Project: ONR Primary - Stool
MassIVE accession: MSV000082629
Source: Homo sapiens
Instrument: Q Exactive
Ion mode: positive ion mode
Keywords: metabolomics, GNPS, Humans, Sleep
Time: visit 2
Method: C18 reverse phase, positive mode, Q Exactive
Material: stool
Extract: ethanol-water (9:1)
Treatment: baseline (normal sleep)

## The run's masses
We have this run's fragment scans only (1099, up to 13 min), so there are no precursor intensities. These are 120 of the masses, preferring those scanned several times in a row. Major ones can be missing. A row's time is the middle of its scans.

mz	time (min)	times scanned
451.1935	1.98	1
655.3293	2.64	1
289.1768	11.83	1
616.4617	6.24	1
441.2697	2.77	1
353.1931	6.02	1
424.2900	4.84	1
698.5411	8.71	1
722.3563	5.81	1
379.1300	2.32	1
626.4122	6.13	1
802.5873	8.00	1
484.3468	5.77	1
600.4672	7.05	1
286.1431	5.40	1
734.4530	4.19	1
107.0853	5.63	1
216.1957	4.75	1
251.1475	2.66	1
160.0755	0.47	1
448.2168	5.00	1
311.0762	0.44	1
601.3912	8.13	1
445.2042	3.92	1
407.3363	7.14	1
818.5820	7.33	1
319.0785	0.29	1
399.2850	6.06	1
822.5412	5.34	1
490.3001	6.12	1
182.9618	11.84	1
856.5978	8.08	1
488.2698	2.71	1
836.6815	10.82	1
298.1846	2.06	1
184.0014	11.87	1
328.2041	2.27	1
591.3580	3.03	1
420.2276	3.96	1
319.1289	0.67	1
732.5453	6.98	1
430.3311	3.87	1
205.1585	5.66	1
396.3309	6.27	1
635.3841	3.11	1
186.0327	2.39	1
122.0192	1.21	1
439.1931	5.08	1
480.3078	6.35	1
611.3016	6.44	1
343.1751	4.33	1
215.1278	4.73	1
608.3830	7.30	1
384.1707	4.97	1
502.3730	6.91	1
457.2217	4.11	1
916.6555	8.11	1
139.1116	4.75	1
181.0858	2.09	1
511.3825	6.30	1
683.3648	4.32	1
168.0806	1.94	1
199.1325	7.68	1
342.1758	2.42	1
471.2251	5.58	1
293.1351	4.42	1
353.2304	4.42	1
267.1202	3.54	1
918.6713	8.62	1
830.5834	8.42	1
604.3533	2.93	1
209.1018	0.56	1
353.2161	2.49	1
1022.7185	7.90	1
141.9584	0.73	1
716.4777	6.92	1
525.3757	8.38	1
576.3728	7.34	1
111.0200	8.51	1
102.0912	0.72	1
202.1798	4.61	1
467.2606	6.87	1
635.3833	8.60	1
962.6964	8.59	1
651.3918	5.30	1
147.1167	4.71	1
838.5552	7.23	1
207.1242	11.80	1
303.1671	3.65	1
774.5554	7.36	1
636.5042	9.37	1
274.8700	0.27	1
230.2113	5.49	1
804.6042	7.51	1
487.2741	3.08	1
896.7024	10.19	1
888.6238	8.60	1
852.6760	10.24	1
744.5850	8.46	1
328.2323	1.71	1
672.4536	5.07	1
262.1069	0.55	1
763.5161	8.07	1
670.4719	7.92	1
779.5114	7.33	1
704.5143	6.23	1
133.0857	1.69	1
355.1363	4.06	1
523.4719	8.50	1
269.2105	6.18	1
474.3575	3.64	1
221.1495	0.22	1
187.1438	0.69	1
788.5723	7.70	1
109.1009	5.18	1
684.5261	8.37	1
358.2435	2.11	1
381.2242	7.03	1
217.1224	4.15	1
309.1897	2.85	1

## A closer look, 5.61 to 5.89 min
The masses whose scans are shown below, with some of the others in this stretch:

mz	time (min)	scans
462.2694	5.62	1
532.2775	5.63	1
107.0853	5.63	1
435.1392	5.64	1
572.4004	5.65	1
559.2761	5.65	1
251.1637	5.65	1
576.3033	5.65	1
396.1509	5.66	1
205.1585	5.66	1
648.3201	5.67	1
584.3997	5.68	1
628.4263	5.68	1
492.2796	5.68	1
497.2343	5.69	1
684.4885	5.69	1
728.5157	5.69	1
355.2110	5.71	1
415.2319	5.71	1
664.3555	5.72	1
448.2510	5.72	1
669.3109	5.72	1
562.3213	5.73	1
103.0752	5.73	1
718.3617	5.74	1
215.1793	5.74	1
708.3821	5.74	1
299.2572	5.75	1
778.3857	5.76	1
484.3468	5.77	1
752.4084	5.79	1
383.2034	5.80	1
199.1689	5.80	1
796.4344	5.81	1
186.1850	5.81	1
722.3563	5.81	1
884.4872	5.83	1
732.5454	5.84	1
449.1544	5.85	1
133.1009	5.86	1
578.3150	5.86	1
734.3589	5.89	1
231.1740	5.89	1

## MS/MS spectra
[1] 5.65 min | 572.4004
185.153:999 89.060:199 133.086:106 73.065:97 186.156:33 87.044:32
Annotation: Tentatively CCCCCCCCC(=O)OCCOCCOCCOCCOCCOCCOCCOCCOCCO (C27H54O11, [M+NH4]+). Estimated probability 0.63. Likely class: Fatty Acyls.
Peak formulas, by exact mass: m/z 73.065 C4H9O+; m/z 89.060 C4H9O2+; m/z 185.153 C11H21O2+
Possible structures for C27H54O11 [M+NH4]+ (probability): 0.63 CCCCCCCCC(=O)OCCOCCOCCOCCOCCOCCOCCOCCOCCO; 0.37 not listed

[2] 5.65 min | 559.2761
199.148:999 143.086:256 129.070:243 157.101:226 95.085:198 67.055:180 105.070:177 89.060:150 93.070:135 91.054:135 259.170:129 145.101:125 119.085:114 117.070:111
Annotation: Tentative composition C27H43O12+. Estimated probability 0.70.
Peak formulas, by exact mass: m/z 67.055 C5H7+; m/z 89.060 C4H9O2+; m/z 91.054 C7H7+; m/z 93.070 C7H9+; m/z 95.085 C7H11+; m/z 105.070 C8H9+; m/z 117.070 C9H9+; m/z 119.085 C9H11+; m/z 129.070 C10H9+; m/z 143.086 C11H11+; m/z 145.101 C11H13+; m/z 157.101 C12H13+; m/z 199.148 C15H19+; m/z 259.170 C17H23O2+

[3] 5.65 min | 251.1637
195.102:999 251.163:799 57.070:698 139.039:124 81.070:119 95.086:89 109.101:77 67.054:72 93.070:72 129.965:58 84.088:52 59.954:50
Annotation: Tentatively 3,5-Di-Tert-Butyl-4-Hydroxybenzoic Acid, CC(C)(C)c1cc(C(=O)O)cc(C(C)(C)C)c1O (C15H22O3, [M+H]+). Estimated probability 0.69. Likely class: Benzene and substituted derivatives.
Peak formulas, by exact mass: m/z 57.070 C4H9+ loss of C11H14O3; m/z 67.054 C5H7+ loss of C10H16O3; m/z 81.070 C6H9+ loss of C9H14O3; m/z 93.070 C7H9+ loss of C8H14O3; m/z 95.086 C7H11+ loss of C8H12O3; m/z 109.101 C8H13+ loss of C7H10O3; m/z 139.039 C7H7O3+ loss of C8H16; m/z 195.102 C11H15O3+ loss of C4H8; m/z 251.163 C15H23O3+ (precursor)
Possible structures for C15H22O3 [M+H]+ (probability): 0.69 3,5-Di-Tert-Butyl-4-Hydroxybenzoic Acid, CC(C)(C)c1cc(C(=O)O)cc(C(C)(C)C)c1O; 0.31 not listed

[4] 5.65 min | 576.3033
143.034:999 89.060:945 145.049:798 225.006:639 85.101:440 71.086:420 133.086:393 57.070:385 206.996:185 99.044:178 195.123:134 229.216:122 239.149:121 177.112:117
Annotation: C24H50NO12S+; most likely C24H46O12S as [M+NH4]+. No structure assigned. Estimated probability 0.94.
Peak formulas, by exact mass: m/z 57.070 C4H9+; m/z 71.086 C5H11+; m/z 85.101 C6H13+; m/z 89.060 C4H9O2+; m/z 99.044 C5H7O2+; m/z 143.034 C6H7O4+; m/z 145.049 C6H9O4+; m/z 177.112 C8H17O4+; m/z 195.123 C8H19O5+; m/z 206.996 C6H7O6S+; m/z 225.006 C6H9O7S+; m/z 229.216 C14H29O2+; m/z 239.149 C10H23O6+

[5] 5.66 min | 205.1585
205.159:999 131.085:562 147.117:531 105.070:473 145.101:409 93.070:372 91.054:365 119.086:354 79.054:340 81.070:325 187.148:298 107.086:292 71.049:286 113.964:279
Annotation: The ion is C14H21O+. Estimated probability 1.00.
Peak formulas, by exact mass: m/z 71.049 C4H7O+ loss of C10H14; m/z 79.054 C6H7+ loss of C8H14O; m/z 81.070 C6H9+ loss of C8H12O; m/z 91.054 C7H7+ loss of C7H14O; m/z 93.070 C7H9+ loss of C7H12O; m/z 105.070 C8H9+ loss of C6H12O; m/z 107.086 C8H11+ loss of C6H10O; m/z 119.086 C9H11+ loss of C5H10O; m/z 131.085 C10H11+ loss of C4H10O; m/z 145.101 C11H13+ loss of C3H8O; m/z 147.117 C11H15+ loss of C3H6O; m/z 187.148 C14H19+ loss of H2O; m/z 205.159 C14H21O+ (precursor)

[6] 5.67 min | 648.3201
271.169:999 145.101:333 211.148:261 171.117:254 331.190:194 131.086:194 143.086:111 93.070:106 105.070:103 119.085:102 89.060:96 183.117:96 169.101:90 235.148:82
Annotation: Tentative composition C30H50NO14+. Estimated probability 0.59.
Peak formulas, by exact mass: m/z 89.060 C4H9O2+; m/z 93.070 C7H9+; m/z 105.070 C8H9+; m/z 119.085 C9H11+; m/z 131.086 C10H11+; m/z 143.086 C11H11+; m/z 145.101 C11H13+; m/z 169.101 C13H13+; m/z 171.117 C13H15+; m/z 183.117 C14H15+; m/z 211.148 C16H19+; m/z 235.148 C18H19+; m/z 271.169 C18H23O2+; m/z 331.190 C20H27O4+

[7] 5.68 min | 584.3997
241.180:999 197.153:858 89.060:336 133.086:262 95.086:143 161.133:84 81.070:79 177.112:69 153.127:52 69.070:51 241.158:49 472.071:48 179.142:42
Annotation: C28H58NO11+; most likely C28H54O11 as [M+NH4]+. No structure assigned. Estimated probability 0.99.
Peak formulas, by exact mass: m/z 69.070 C5H9+; m/z 81.070 C6H9+; m/z 89.060 C4H9O2+; m/z 95.086 C7H11+; m/z 153.127 C10H17O+; m/z 161.133 C12H17+; m/z 177.112 C8H17O4+; m/z 179.142 C12H19O+; m/z 197.153 C12H21O2+; m/z 241.158 C17H21O+; m/z 241.180 C14H25O3+

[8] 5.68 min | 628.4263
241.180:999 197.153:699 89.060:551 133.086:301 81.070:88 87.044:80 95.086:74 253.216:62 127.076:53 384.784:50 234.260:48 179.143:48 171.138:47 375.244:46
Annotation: C30H62NO12+; most likely C30H58O12 as [M+NH4]+. No structure assigned. Estimated probability 0.82.
Peak formulas, by exact mass: m/z 81.070 C6H9+; m/z 87.044 C4H7O2+; m/z 89.060 C4H9O2+; m/z 95.086 C7H11+; m/z 127.076 C7H11O2+; m/z 171.138 C10H19O2+; m/z 179.143 C12H19O+; m/z 197.153 C12H21O2+; m/z 241.180 C14H25O3+; m/z 253.216 C16H29O2+
Possible structures for C30H58O12 [M+NH4]+ (probability): 0.13 C=CCCCCCCCC(=O)OCCOCCOCCOCCOCCOCCOCCOCCOCCOCCO (in silico); 0.87 not listed

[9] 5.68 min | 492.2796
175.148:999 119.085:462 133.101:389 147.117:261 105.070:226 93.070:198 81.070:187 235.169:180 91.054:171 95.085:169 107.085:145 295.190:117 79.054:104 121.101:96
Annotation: C23H42NO10+; most likely C23H38O10 as [M+NH4]+. No structure assigned. Estimated probability 0.97. Likely class: Carboxylic acids and derivatives.
Peak formulas, by exact mass: m/z 79.054 C6H7+; m/z 81.070 C6H9+; m/z 91.054 C7H7+; m/z 93.070 C7H9+; m/z 95.085 C7H11+; m/z 105.070 C8H9+; m/z 107.085 C8H11+; m/z 119.085 C9H11+; m/z 121.101 C9H13+; m/z 147.117 C11H15+; m/z 175.148 C13H19+; m/z 235.169 C15H23O2+; m/z 295.190 C17H27O4+ loss of C6H15NO6

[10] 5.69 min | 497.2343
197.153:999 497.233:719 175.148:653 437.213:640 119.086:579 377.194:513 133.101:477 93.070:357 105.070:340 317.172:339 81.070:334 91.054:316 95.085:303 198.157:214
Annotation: Elutes with scan 9, and together they fit one molecule, C23H38O10, as [M+NH4]+ there and [M+Na]+ here. That would make the ion C23H38NaO10+.
Peak formulas, by exact mass: m/z 81.070 C6H9+; m/z 91.054 C7H7+; m/z 93.070 C7H9+; m/z 95.085 C7H11+; m/z 105.070 C8H9+; m/z 119.086 C9H11+; m/z 175.148 C13H19+; m/z 197.153 C12H21O2+; m/z 317.172 C17H26NaO4+ loss of C6H12O6; m/z 377.194 C19H30NaO6+ loss of C4H8O4; m/z 437.213 C21H34NaO8+ loss of C2H4O2; m/z 497.233 C23H38NaO10+ (precursor)

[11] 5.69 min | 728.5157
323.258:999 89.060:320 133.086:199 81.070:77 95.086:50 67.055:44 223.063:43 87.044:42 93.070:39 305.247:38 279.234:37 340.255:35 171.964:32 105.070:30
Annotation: Tentative composition C36H74NO13+. Estimated probability 0.51.
Peak formulas, by exact mass: m/z 67.055 C5H7+; m/z 81.070 C6H9+; m/z 87.044 C4H7O2+; m/z 89.060 C4H9O2+; m/z 95.086 C7H11+; m/z 323.258 C20H35O3+

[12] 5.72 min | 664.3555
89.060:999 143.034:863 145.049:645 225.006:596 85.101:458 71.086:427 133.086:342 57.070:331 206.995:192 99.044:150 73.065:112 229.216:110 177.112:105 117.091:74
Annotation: C28H58NO14S+; most likely C28H54O14S as [M+NH4]+. No structure assigned. Estimated probability 0.93. Likely class: Fatty Acyls.
Peak formulas, by exact mass: m/z 57.070 C4H9+; m/z 71.086 C5H11+; m/z 73.065 C4H9O+; m/z 85.101 C6H13+; m/z 89.060 C4H9O2+; m/z 99.044 C5H7O2+; m/z 117.091 C6H13O2+; m/z 143.034 C6H7O4+; m/z 145.049 C6H9O4+; m/z 177.112 C8H17O4+; m/z 206.995 C6H7O6S+; m/z 225.006 C6H9O7S+; m/z 229.216 C14H29O2+
Possible structures for C28H54O14S [M+NH4]+ (probability): 0.05 CCCCCCCCCCOCCOCCOCCOCCOCCOCCOCCOC(=O)CC(C(=O)O)S(=O)(=O)O (in silico); 0.05 CCCCCCCCCCOCCOCCOCCOCCOCCOCCOCCOC(=O)C(CC(=O)O)S(=O)(=O)O (in silico); 0.90 not listed

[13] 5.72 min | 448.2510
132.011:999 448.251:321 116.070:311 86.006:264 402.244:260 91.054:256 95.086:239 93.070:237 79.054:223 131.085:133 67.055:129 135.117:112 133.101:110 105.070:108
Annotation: Formula C25H37NO4S ([M+H]+), rings plus double bonds: 8. No structure assigned.
Peak formulas, by exact mass: m/z 67.055 C5H7+; m/z 79.054 C6H7+; m/z 86.006 C3H4NS+; m/z 91.054 C7H7+; m/z 93.070 C7H9+; m/z 95.086 C7H11+; m/z 105.070 C8H9+; m/z 116.070 C5H10NO2+; m/z 131.085 C10H11+; m/z 132.011 C4H6NO2S+; m/z 135.117 C10H15+; m/z 448.251 C25H38NO4S+ (precursor)

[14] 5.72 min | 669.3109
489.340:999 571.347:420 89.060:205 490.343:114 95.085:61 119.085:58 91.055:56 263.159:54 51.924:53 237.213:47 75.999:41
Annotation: Comes out with scan 12, and together they fit one molecule, C28H54O14S, as [M+NH4]+ there and [M+Na]+ here. So this ion is probably C28H54NaO14S+.
Peak formulas, by exact mass: m/z 89.060 C4H9O2+; m/z 91.055 C7H7+; m/z 95.085 C7H11+; m/z 119.085 C9H11+; m/z 571.347 C28H52NaO10+ loss of H2O4S

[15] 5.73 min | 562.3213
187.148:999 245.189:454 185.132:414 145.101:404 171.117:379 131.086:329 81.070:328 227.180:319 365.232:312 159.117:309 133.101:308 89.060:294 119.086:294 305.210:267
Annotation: C27H48NO11+; most likely C27H44O11 as [M+NH4]+. No structure assigned. Estimated probability 0.94.
Peak formulas, by exact mass: m/z 81.070 C6H9+; m/z 89.060 C4H9O2+; m/z 119.086 C9H11+; m/z 131.086 C10H11+; m/z 145.101 C11H13+; m/z 159.117 C12H15+; m/z 171.117 C13H15+; m/z 185.132 C14H17+; m/z 187.148 C14H19+; m/z 227.180 C17H23+; m/z 245.189 C17H25O+; m/z 305.210 C19H29O3+; m/z 365.232 C21H33O5+ loss of C6H15NO6

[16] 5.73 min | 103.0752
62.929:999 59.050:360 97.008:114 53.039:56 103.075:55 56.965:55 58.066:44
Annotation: C5H11O2+; most likely C5H10O2 as [M+H]+. No structure assigned. Much of the strong signal is not assigned to this ion.

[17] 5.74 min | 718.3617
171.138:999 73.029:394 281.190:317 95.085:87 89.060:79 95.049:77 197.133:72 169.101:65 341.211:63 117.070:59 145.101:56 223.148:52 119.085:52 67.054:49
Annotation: C34H56NO15+; most likely C34H52O15 as [M+NH4]+. No structure assigned. Estimated probability 0.79.
Peak formulas, by exact mass: m/z 67.054 C5H7+; m/z 73.029 C3H5O2+; m/z 89.060 C4H9O2+; m/z 95.049 C6H7O+; m/z 95.085 C7H11+; m/z 117.070 C9H9+; m/z 119.085 C9H11+; m/z 145.101 C11H13+; m/z 169.101 C13H13+; m/z 171.138 C10H19O2+; m/z 197.133 C15H17+; m/z 223.148 C17H19+; m/z 281.190 C20H25O+; m/z 341.211 C22H29O3+

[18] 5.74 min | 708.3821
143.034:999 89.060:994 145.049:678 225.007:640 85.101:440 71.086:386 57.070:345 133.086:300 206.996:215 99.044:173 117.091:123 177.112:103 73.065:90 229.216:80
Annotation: By mass alone: 145.049 C6H9O4+, 143.034 C6H7O4+, 117.091 C6H13O2+, 99.044 C5H7O2+, 89.060 C4H9O2+, 85.101 C6H13+, 73.065 C4H9O+, 71.086 C5H11+, 57.070 C4H9+. Commonly read as 89.060 (polyethylene glycol unit), though other structures fit.

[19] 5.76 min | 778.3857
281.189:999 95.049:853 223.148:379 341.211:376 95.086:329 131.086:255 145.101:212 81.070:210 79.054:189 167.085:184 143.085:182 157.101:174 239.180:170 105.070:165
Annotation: Tentative composition C36H60NO17+. Estimated probability 0.56.
Peak formulas, by exact mass: m/z 79.054 C6H7+; m/z 81.070 C6H9+; m/z 95.049 C6H7O+; m/z 95.086 C7H11+; m/z 105.070 C8H9+; m/z 131.086 C10H11+; m/z 143.085 C11H11+; m/z 145.101 C11H13+; m/z 157.101 C12H13+; m/z 167.085 C13H11+; m/z 223.148 C17H19+; m/z 239.180 C18H23+; m/z 281.189 C20H25O+; m/z 341.211 C22H29O3+

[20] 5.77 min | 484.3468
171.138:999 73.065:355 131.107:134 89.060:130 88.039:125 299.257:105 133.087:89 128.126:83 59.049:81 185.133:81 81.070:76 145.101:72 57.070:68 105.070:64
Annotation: By mass alone: 171.138 C10H19O2+, 145.101 C11H13+, 131.107 C7H15O2+, 105.070 C8H9+, 89.060 C4H9O2+, 88.039 C3H6NO2+, 81.070 C6H9+, 73.065 C4H9O+, 59.049 C3H7O+, 57.070 C4H9+. Ranked ion formulas (unconfirmed): C23H50NO9+, score 0.29.

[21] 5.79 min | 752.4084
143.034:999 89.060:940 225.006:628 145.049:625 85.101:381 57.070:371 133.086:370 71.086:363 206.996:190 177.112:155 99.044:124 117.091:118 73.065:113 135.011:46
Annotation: By mass alone: 145.049 C6H9O4+, 143.034 C6H7O4+, 117.091 C6H13O2+, 99.044 C5H7O2+, 89.060 C4H9O2+, 85.101 C6H13+, 73.065 C4H9O+, 71.086 C5H11+, 57.070 C4H9+. Commonly read as 89.060 (polyethylene glycol unit), though other structures fit.

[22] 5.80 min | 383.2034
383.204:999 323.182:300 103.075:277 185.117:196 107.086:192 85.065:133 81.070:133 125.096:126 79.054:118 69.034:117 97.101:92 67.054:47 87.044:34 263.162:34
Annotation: C18H32NaO7+; most likely C18H32O7 as [M+Na]+. No structure assigned. Estimated probability 0.96.
Peak formulas, by exact mass: m/z 67.054 C5H7+; m/z 69.034 C4H5O+; m/z 79.054 C6H7+; m/z 81.070 C6H9+; m/z 85.065 C5H9O+; m/z 87.044 C4H7O2+; m/z 97.101 C7H13+; m/z 103.075 C5H11O2+; m/z 107.086 C8H11+; m/z 125.096 C8H13O+; m/z 185.117 C10H17O3+ loss of C8H15NaO4; m/z 263.162 C14H24NaO3+ loss of C4H8O4; m/z 323.182 C16H28NaO5+ loss of C2H4O2; m/z 383.204 C18H32NaO7+ (precursor)

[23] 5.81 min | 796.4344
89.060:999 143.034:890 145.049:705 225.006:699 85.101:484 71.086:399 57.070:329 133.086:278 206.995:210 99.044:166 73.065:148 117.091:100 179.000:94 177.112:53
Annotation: By mass alone: 143.034 C6H7O4+, 117.091 C6H13O2+, 99.044 C5H7O2+, 89.060 C4H9O2+, 85.101 C6H13+, 73.065 C4H9O+, 71.086 C5H11+, 57.070 C4H9+. Commonly read as 89.060 (polyethylene glycol unit), though other structures fit.

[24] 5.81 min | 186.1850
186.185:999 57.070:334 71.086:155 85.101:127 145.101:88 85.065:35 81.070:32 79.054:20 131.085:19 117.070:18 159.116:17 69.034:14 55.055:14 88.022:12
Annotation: The ion is C11H24NO+. Estimated probability 1.00.
Peak formulas, by exact mass: m/z 55.055 C4H7+ loss of C7H17NO; m/z 57.070 C4H9+ loss of C7H15NO; m/z 69.034 C4H5O+; m/z 71.086 C5H11+ loss of C6H13NO; m/z 79.054 C6H7+; m/z 81.070 C6H9+; m/z 85.065 C5H9O+ loss of C6H15N; m/z 85.101 C6H13+ loss of C5H11NO; m/z 186.185 C11H24NO+ (precursor)

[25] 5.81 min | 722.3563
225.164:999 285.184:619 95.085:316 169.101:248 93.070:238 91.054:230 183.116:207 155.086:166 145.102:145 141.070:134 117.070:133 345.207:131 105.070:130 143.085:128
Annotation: By mass alone: 169.101 C13H13+, 155.086 C12H11+, 145.102 C11H13+, 143.085 C11H11+, 141.070 C11H9+, 117.070 C9H9+, 105.070 C8H9+, 95.085 C7H11+, 93.070 C7H9+, 91.054 C7H7+. Commonly read as 91.054 (benzyl or tropylium), though other structures fit. Ranked ion formulas (unconfirmed): C33H56NO16+, score 0.22.

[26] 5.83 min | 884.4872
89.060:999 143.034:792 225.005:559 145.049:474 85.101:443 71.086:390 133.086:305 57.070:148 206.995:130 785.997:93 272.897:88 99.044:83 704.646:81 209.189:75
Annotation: By mass alone: 143.034 C6H7O4+, 99.044 C5H7O2+, 89.060 C4H9O2+, 85.101 C6H13+, 71.086 C5H11+, 57.070 C4H9+. Commonly read as 89.060 (polyethylene glycol unit), though other structures fit.

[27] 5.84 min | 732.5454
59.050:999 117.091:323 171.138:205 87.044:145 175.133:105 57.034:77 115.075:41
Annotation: [M+NH4]+ of C36H74O13, probably PPG (12), CC(O)COC(C)COC(C)COC(C)COC(C)COC(C)COC(C)COC(C)COC(C)COC(C)COC(C)COC(C)CO. Estimated probability 0.86. Likely class: Organooxygen compounds.
Peak formulas, by exact mass: m/z 57.034 C3H5O+; m/z 59.050 C3H7O+; m/z 87.044 C4H7O2+; m/z 115.075 C6H11O2+; m/z 117.091 C6H13O2+; m/z 171.138 C10H19O2+; m/z 175.133 C9H19O3+
Possible structures for C36H74O13 [M+NH4]+ (probability): 0.86 PPG (12), CC(O)COC(C)COC(C)COC(C)COC(C)COC(C)COC(C)COC(C)COC(C)COC(C)COC(C)COC(C)CO; 0.14 not listed

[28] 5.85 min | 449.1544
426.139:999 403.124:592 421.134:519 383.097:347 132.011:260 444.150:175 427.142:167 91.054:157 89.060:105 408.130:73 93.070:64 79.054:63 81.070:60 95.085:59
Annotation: By mass alone: 95.085 C7H11+, 93.070 C7H9+, 91.054 C7H7+, 89.060 C4H9O2+, 81.070 C6H9+, 79.054 C6H7+. Commonly read as 91.054 (benzyl or tropylium), though other structures fit.

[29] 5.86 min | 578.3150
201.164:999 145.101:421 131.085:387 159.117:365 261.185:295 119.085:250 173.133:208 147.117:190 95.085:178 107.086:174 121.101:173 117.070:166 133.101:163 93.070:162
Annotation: C27H48NO12+; most likely C27H44O12 as [M+NH4]+. No structure assigned. Estimated probability 0.90.
Peak formulas, by exact mass: m/z 93.070 C7H9+; m/z 95.085 C7H11+; m/z 107.086 C8H11+; m/z 117.070 C9H9+; m/z 119.085 C9H11+; m/z 121.101 C9H13+; m/z 131.085 C10H11+; m/z 145.101 C11H13+; m/z 147.117 C11H15+; m/z 159.117 C12H15+; m/z 173.133 C13H17+; m/z 201.164 C15H21+; m/z 261.185 C17H25O2+

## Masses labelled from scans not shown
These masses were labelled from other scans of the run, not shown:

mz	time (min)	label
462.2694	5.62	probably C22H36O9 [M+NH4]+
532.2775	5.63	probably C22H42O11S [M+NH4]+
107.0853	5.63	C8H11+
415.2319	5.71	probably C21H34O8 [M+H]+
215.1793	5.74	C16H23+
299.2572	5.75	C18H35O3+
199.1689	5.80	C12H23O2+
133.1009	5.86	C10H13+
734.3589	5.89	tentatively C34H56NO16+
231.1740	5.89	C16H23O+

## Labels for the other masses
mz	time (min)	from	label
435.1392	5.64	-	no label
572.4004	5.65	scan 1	tentatively CCCCCCCCC(=O)OCCOCCOCCOCCOCCOCCOCCOCCOCCO, C27H54O11 [M+NH4]+, usually a lab contaminant
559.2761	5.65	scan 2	tentatively C27H43O12+
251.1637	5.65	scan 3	tentatively 3,5-Di-Tert-Butyl-4-Hydroxybenzoic Acid, C15H22O3 [M+H]+, usually a lab contaminant
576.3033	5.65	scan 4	probably C24H46O12S [M+NH4]+
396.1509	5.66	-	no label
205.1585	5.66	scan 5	C14H21O+
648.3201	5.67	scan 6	tentatively C30H50NO14+
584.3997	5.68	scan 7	probably C28H54O11 [M+NH4]+
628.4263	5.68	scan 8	probably C30H58O12 [M+NH4]+
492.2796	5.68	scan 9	probably C23H38O10 [M+NH4]+
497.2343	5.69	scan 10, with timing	probably [M+Na]+ of the molecule that gives 492.2796 (C23H38O10)
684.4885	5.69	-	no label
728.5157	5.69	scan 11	tentatively C36H74NO13+
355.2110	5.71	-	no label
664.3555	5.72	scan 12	probably C28H54O14S [M+NH4]+
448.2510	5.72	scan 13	probably C25H37NO4S [M+H]+
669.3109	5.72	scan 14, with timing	probably [M+Na]+ of the molecule that gives 664.3555 (C28H54O14S)
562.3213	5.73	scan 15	probably C27H44O11 [M+NH4]+
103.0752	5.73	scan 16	probably C5H10O2 [M+H]+ (the spectrum may be mixed)
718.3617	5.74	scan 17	probably C34H52O15 [M+NH4]+
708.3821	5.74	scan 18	no label
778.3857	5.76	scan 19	tentatively C36H60NO17+
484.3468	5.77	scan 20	no label
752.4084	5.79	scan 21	no label
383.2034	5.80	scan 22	probably C18H32O7 [M+Na]+
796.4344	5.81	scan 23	no label
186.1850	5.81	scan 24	C11H24NO+
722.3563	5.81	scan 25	no label
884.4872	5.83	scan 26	no label
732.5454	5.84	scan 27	likely PPG (12), C36H74O13 [M+NH4]+, usually a lab contaminant
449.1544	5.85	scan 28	no label
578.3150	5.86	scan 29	probably C27H44O12 [M+NH4]+

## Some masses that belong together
- At 5.68 min, 2 masses probably come from one molecule, C23H38O10: 492.2796 [M+NH4]+ and 497.2343 [M+Na]+.
- At 5.72 min, 2 masses probably come from one molecule, C28H54O14S: 664.3555 [M+NH4]+ and 669.3109 [M+Na]+.